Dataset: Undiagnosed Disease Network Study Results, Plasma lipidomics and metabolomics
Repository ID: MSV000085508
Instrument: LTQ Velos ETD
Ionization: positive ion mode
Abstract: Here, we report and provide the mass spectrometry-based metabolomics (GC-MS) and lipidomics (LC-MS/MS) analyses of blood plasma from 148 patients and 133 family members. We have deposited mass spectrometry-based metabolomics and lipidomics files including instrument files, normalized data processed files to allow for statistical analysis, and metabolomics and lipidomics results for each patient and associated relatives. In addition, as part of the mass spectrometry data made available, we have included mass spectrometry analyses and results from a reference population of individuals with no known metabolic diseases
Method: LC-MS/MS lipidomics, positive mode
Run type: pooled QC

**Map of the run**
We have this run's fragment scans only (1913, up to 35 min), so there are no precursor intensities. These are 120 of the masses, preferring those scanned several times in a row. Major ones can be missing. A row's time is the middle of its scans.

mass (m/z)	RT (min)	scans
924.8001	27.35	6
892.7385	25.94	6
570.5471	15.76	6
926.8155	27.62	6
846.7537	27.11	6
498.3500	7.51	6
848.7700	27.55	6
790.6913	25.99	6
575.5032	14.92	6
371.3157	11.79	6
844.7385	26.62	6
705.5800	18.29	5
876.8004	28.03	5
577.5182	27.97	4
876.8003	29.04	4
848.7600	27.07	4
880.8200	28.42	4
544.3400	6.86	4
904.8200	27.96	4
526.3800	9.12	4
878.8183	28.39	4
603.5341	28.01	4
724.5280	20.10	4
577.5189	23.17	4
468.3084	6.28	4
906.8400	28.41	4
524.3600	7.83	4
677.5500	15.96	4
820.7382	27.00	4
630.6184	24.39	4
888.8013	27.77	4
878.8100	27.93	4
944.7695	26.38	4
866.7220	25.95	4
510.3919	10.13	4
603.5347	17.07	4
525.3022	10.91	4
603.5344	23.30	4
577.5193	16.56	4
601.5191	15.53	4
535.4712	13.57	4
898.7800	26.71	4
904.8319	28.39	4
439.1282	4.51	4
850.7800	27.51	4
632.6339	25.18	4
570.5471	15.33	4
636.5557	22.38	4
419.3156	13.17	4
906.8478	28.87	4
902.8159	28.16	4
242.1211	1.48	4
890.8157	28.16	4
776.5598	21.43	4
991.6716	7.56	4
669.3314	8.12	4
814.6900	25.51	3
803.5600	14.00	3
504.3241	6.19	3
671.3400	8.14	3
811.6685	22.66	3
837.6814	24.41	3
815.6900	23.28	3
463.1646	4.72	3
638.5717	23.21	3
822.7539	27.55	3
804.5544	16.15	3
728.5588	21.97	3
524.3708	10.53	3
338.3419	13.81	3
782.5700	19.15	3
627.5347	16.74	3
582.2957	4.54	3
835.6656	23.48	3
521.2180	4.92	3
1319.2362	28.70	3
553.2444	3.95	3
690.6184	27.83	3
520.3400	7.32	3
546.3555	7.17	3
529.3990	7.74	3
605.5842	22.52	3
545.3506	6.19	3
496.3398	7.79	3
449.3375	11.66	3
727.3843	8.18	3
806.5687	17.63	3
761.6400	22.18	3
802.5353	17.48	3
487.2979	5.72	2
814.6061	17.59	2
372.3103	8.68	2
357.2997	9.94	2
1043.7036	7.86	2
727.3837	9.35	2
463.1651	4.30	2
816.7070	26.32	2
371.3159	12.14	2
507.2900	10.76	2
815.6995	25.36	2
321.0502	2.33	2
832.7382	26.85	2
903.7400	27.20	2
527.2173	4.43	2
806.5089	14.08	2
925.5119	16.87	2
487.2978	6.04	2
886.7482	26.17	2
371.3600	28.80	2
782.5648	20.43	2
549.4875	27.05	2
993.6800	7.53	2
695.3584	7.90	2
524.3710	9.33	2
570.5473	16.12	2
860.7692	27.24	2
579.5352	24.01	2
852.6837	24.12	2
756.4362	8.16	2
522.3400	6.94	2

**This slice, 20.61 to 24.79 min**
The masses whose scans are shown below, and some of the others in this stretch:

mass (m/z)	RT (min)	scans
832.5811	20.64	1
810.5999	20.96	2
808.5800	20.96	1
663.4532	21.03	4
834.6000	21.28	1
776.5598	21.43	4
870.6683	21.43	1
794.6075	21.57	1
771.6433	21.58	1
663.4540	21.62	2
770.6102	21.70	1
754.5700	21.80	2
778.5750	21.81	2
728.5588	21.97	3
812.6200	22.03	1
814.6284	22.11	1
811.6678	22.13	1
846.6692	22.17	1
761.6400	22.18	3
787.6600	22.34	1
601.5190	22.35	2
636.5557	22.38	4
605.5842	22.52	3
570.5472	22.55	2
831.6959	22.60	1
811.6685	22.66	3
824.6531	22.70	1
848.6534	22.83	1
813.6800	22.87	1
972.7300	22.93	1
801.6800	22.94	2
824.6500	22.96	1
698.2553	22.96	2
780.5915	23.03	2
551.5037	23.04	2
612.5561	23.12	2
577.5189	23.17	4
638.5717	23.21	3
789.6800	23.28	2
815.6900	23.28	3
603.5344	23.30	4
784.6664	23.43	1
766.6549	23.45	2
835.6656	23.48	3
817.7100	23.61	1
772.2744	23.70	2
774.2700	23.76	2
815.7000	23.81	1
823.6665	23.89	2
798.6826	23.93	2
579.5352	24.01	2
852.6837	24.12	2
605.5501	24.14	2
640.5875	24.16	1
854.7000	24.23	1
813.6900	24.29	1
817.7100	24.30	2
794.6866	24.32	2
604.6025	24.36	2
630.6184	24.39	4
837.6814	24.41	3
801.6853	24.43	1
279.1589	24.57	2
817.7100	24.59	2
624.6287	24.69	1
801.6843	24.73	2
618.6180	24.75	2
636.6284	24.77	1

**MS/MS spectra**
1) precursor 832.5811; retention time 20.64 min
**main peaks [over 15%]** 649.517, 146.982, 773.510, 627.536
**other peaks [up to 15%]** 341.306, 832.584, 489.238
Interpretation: A weak lead: PC 38:4, C46H84NO8P, [M+Na]+. Confidence 0.50.
Annotated peaks: 146.982: C2H5NaO4P+; 341.306: C21H41O3+; 489.238: C25H39NaO6P+; 627.536: C41H71O4+; 773.510: C43H75NaO8P+; 832.584: C46H84NNaO8P+ precursor

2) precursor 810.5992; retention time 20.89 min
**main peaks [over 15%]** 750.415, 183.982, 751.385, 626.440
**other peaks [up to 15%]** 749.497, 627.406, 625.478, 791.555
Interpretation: Best ion formula, uncertain: C46H85NO8P+. Much of the strong signal is not assigned to this ion.

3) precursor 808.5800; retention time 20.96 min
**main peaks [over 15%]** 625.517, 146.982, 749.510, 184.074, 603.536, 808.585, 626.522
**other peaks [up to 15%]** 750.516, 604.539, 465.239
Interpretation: The ion is C44H84NNaO8P+. Confidence 0.95. Likely class: Glycerophospholipids.
Annotated peaks: 146.982: C2H5NaO4P+; 465.239: C23H39NaO6P+; 603.536: C39H71O4+; 749.510: C41H75NaO8P+; 808.585: C44H84NNaO8P+ precursor

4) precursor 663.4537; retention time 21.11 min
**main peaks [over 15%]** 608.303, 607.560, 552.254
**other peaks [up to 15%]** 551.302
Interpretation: The ion is C42H64O4P+. A better scan would help confirm this. Much of the strong signal is not assigned to this ion.

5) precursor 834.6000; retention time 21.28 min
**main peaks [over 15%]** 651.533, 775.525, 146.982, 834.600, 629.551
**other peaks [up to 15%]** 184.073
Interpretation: Best ion formula, uncertain: C46H86NNaO8P+. Confidence 0.59. Likely class: Glycerophospholipids.
Annotated peaks: 146.982: C2H5NaO4P+; 629.551: C41H73O4+; 775.525: C43H77NaO8P+; 834.600: C46H86NNaO8P+ precursor

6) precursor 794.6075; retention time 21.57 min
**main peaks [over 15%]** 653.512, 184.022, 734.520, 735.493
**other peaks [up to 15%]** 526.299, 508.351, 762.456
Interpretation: Best ion formula, uncertain: C46H85NO7P+. A better scan would help confirm this. Much of the strong signal is not assigned to this ion.

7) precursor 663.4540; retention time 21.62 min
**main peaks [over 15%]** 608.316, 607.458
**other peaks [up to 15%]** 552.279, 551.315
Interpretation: Best ion formula, uncertain: C42H64O4P+. A better scan would help confirm this. Much of the strong signal is not assigned to this ion.

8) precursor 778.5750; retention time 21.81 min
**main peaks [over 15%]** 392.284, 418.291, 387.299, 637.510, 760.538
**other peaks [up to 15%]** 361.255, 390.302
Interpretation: Best ion formula, uncertain: C45H81NO7P+. A better scan would help confirm this. Confidence 0.69.
Annotated peaks: 390.302: C24H40NO3+; 760.538: C45H77O7P+•

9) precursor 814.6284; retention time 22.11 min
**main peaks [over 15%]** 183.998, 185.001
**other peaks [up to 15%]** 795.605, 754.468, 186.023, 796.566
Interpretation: Best ion formula, uncertain: C46H89NO8P+. A better scan would help confirm this.

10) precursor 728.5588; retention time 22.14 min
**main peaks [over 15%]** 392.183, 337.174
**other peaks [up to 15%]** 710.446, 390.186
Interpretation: Likely formula C41H78NO7P ([M+H]+, ion C41H79NO7P+). Confidence 0.79. Likely class: Glycerophospholipids. A better scan would help confirm this.
Annotated peaks: 392.183: C17H31NO7P+

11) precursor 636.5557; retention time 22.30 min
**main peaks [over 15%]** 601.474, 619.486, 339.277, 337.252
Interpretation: The ion is C39H74NO5+. A better scan would help confirm this. Much of the strong signal is not assigned to this ion.

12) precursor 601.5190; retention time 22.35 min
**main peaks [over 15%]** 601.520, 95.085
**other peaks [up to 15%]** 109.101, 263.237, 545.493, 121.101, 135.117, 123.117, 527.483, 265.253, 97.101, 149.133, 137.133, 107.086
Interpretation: Best ion formula, uncertain: C39H69O4+. Confidence 0.85.
Annotated peaks: 95.085: C7H11+; 97.101: C7H13+; 107.086: C8H11+; 109.101: C8H13+; 121.101: C9H13+; 123.117: C9H15+; 135.117: C10H15+; 137.133: C10H17+; 149.133: C11H17+; 263.237: C18H31O+; 265.253: C18H33O+; 527.483: C36H63O2+; 545.493: C36H65O3+; 601.520: C39H69O4+ precursor

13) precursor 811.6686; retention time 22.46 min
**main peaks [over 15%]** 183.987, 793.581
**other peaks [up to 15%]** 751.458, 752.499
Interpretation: Best ion formula, uncertain: C47H92N2O6P+. A better scan would help confirm this.

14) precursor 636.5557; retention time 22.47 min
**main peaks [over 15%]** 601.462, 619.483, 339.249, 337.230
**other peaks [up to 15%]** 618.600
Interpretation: The ion is C39H74NO5+. A better scan would help confirm this. Much of the strong signal is not assigned to this ion.

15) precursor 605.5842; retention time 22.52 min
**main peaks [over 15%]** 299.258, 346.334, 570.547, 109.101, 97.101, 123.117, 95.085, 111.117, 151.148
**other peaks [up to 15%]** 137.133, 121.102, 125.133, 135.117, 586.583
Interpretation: Precursor loses H2O + NH3 to 570.547. Low-mass fragments fit 151.148 C11H19+, 137.133 C10H17+, 135.117 C10H15+, 125.133 C9H17+, 123.117 C9H15+, 121.102 C9H13+, 111.117 C8H15+, 109.101 C8H13+, 97.101 C7H13+, 95.085 C7H11+.

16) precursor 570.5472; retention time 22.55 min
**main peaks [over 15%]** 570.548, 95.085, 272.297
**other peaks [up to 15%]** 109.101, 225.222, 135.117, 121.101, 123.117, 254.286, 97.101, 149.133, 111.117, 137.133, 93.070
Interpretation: Low-mass fragments fit 149.133 C11H17+, 137.133 C10H17+, 135.117 C10H15+, 123.117 C9H15+, 121.101 C9H13+, 111.117 C8H15+, 109.101 C8H13+, 97.101 C7H13+, 95.085 C7H11+, 93.070 C7H9+.

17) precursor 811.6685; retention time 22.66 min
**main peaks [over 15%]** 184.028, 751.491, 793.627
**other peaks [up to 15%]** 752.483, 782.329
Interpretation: Probably SM 42:3;O2, C47H91N2O6P, as [M+H]+. A better scan would help confirm this. Confidence 0.78.

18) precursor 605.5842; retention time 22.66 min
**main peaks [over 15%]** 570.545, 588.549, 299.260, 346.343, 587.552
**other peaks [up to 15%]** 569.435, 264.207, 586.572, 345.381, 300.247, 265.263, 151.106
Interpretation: Likely inorganic or metal-containing ion. A better scan would help confirm this. Confidence 0.78.

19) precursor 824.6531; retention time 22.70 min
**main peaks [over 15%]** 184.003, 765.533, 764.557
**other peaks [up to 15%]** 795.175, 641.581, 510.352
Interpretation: Best ion formula, uncertain: C48H91NO7P+. A better scan would help confirm this. Confidence 0.73.

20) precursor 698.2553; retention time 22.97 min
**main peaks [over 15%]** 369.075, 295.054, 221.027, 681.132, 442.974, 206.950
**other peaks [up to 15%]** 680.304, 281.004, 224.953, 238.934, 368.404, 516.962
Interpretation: Likely siloxane background ion. A better scan would help confirm this. Confidence 0.93.

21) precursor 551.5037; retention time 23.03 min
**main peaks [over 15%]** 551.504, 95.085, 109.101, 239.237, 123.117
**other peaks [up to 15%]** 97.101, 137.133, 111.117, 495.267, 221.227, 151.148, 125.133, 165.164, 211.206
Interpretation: The ion is C35H67O4+. Confidence 1.00. Likely class: Glycerolipids.
Annotated peaks: 95.085: C7H11+; 97.101: C7H13+; 109.101: C8H13+; 111.117: C8H15+; 123.117: C9H15+; 125.133: C9H17+; 137.133: C10H17+; 151.148: C11H19+; 165.164: C12H21+; 211.206: C14H27O+; 221.227: C16H29+; 239.237: C16H31O+; 551.504: C35H67O4+ precursor

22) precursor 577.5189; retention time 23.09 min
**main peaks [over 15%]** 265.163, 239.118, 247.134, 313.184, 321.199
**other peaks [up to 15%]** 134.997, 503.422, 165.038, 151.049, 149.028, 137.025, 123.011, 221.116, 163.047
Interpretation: The ion is C37H69O4+. A better scan would help confirm this. Much of the strong signal is not assigned to this ion.

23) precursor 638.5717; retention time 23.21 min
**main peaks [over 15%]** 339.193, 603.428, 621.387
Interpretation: Best ion formula, uncertain: C39H76NO5+. A better scan would help confirm this. Much of the strong signal is not assigned to this ion.

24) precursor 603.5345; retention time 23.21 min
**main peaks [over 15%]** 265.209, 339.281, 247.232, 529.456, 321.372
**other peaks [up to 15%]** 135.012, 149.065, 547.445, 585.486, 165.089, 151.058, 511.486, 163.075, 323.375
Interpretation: The ion is C39H71O4+. A better scan would help confirm this. Much of the strong signal is not assigned to this ion.

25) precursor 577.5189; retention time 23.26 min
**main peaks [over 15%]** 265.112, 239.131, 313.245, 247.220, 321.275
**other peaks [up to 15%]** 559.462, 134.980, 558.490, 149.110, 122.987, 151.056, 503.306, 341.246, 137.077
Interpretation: The ion is C37H69O4+. A better scan would help confirm this. Much of the strong signal is not assigned to this ion.

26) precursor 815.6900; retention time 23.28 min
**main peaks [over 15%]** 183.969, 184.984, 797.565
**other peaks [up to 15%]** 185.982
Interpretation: Best ion formula, uncertain: C47H94N2O6P+. The selected precursor is its M+2 isotope peak.

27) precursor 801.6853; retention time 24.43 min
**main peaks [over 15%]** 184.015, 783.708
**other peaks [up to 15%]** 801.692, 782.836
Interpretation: Best ion formula, uncertain: C46H94N2O6P+. A better scan would help confirm this.

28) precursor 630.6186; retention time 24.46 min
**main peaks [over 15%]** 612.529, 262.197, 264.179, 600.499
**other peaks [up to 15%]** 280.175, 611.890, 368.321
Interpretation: Best ion formula, uncertain: C42H80NO2+. A better scan would help confirm this. Much of the strong signal is not assigned to this ion.

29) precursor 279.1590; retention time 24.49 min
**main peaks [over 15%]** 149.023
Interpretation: [M+H]+ of C16H22O4; a weak lead is Dibutyl phthalate, CCCCOC(=O)c1ccccc1C(=O)OCCCC or something close to it. Confidence 0.52. Likely class: Benzene and substituted derivatives.
Annotated peaks: 149.023: C8H5O3+

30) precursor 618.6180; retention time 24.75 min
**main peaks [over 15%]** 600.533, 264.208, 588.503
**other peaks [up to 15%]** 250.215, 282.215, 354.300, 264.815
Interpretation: The ion is C41H80NO2+. A better scan would help confirm this. Much of the strong signal is not assigned to this ion.

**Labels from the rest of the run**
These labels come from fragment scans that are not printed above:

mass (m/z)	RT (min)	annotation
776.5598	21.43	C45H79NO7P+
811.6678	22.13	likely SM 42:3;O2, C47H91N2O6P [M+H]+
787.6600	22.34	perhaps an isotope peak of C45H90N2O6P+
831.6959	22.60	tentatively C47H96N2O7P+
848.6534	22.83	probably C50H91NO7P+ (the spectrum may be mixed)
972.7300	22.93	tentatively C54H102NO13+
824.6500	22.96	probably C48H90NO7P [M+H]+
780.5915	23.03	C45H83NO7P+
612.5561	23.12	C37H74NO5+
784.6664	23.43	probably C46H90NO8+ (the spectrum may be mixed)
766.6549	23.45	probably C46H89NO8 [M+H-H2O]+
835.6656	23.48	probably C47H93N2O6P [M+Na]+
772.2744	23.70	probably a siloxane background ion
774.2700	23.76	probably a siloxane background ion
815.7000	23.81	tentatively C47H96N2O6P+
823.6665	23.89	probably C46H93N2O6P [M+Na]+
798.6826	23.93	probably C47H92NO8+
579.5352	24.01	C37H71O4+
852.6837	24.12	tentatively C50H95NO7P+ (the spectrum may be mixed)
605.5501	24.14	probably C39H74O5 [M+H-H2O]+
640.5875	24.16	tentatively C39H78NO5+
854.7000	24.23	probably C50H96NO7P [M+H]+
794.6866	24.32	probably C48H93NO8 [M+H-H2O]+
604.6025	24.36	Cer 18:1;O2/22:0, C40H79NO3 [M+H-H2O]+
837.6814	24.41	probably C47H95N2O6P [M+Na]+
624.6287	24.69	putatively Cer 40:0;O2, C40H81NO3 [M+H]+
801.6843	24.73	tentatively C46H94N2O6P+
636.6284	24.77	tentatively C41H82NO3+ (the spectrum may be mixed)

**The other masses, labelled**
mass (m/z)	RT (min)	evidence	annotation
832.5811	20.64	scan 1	tentatively PC 38:4, C46H84NO8P [M+Na]+
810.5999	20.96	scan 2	tentatively C46H85NO8P+ (the spectrum may be mixed)
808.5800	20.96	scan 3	C44H84NNaO8P+
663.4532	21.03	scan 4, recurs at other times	probably C42H64O4P+ (the spectrum may be mixed) (perhaps background, or a peak's tail)
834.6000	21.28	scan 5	tentatively C46H86NNaO8P+
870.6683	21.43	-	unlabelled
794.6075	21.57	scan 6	tentatively C46H85NO7P+ (the spectrum may be mixed)
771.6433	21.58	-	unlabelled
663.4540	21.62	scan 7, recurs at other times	tentatively C42H64O4P+ (the spectrum may be mixed) (perhaps background, or a peak's tail)
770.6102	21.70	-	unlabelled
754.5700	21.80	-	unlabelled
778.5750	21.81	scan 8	tentatively C45H81NO7P+
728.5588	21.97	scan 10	probably C41H78NO7P [M+H]+
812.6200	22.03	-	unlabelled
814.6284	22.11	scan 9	tentatively C46H89NO8P+
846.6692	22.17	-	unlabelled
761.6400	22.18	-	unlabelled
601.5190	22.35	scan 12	tentatively C39H69O4+
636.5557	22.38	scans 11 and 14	probably C39H74NO5+ (the spectrum may be mixed)
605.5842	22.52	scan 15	unlabelled
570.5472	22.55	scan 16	unlabelled
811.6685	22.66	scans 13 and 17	likely SM 42:3;O2, C47H91N2O6P [M+H]+
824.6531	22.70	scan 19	tentatively C48H91NO7P+
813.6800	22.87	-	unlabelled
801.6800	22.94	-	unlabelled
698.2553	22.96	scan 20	probably a siloxane background ion
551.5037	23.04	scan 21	C35H67O4+
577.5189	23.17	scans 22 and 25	probably C37H69O4+ (the spectrum may be mixed)
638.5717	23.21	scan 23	tentatively C39H76NO5+ (the spectrum may be mixed)
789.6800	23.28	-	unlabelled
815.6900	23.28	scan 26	perhaps an isotope peak of C47H94N2O6P+
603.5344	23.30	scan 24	probably C39H71O4+ (the spectrum may be mixed)
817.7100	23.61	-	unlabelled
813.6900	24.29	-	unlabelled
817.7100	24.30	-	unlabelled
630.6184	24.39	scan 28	tentatively C42H80NO2+ (the spectrum may be mixed)
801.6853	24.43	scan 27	tentatively C46H94N2O6P+
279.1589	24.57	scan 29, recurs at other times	tentatively Dibutyl phthalate or an isomer, C16H22O4 [M+H]+, usually a lab contaminant (perhaps background, or a peak's tail)
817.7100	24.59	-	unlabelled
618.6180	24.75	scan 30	probably C41H80NO2+ (the spectrum may be mixed)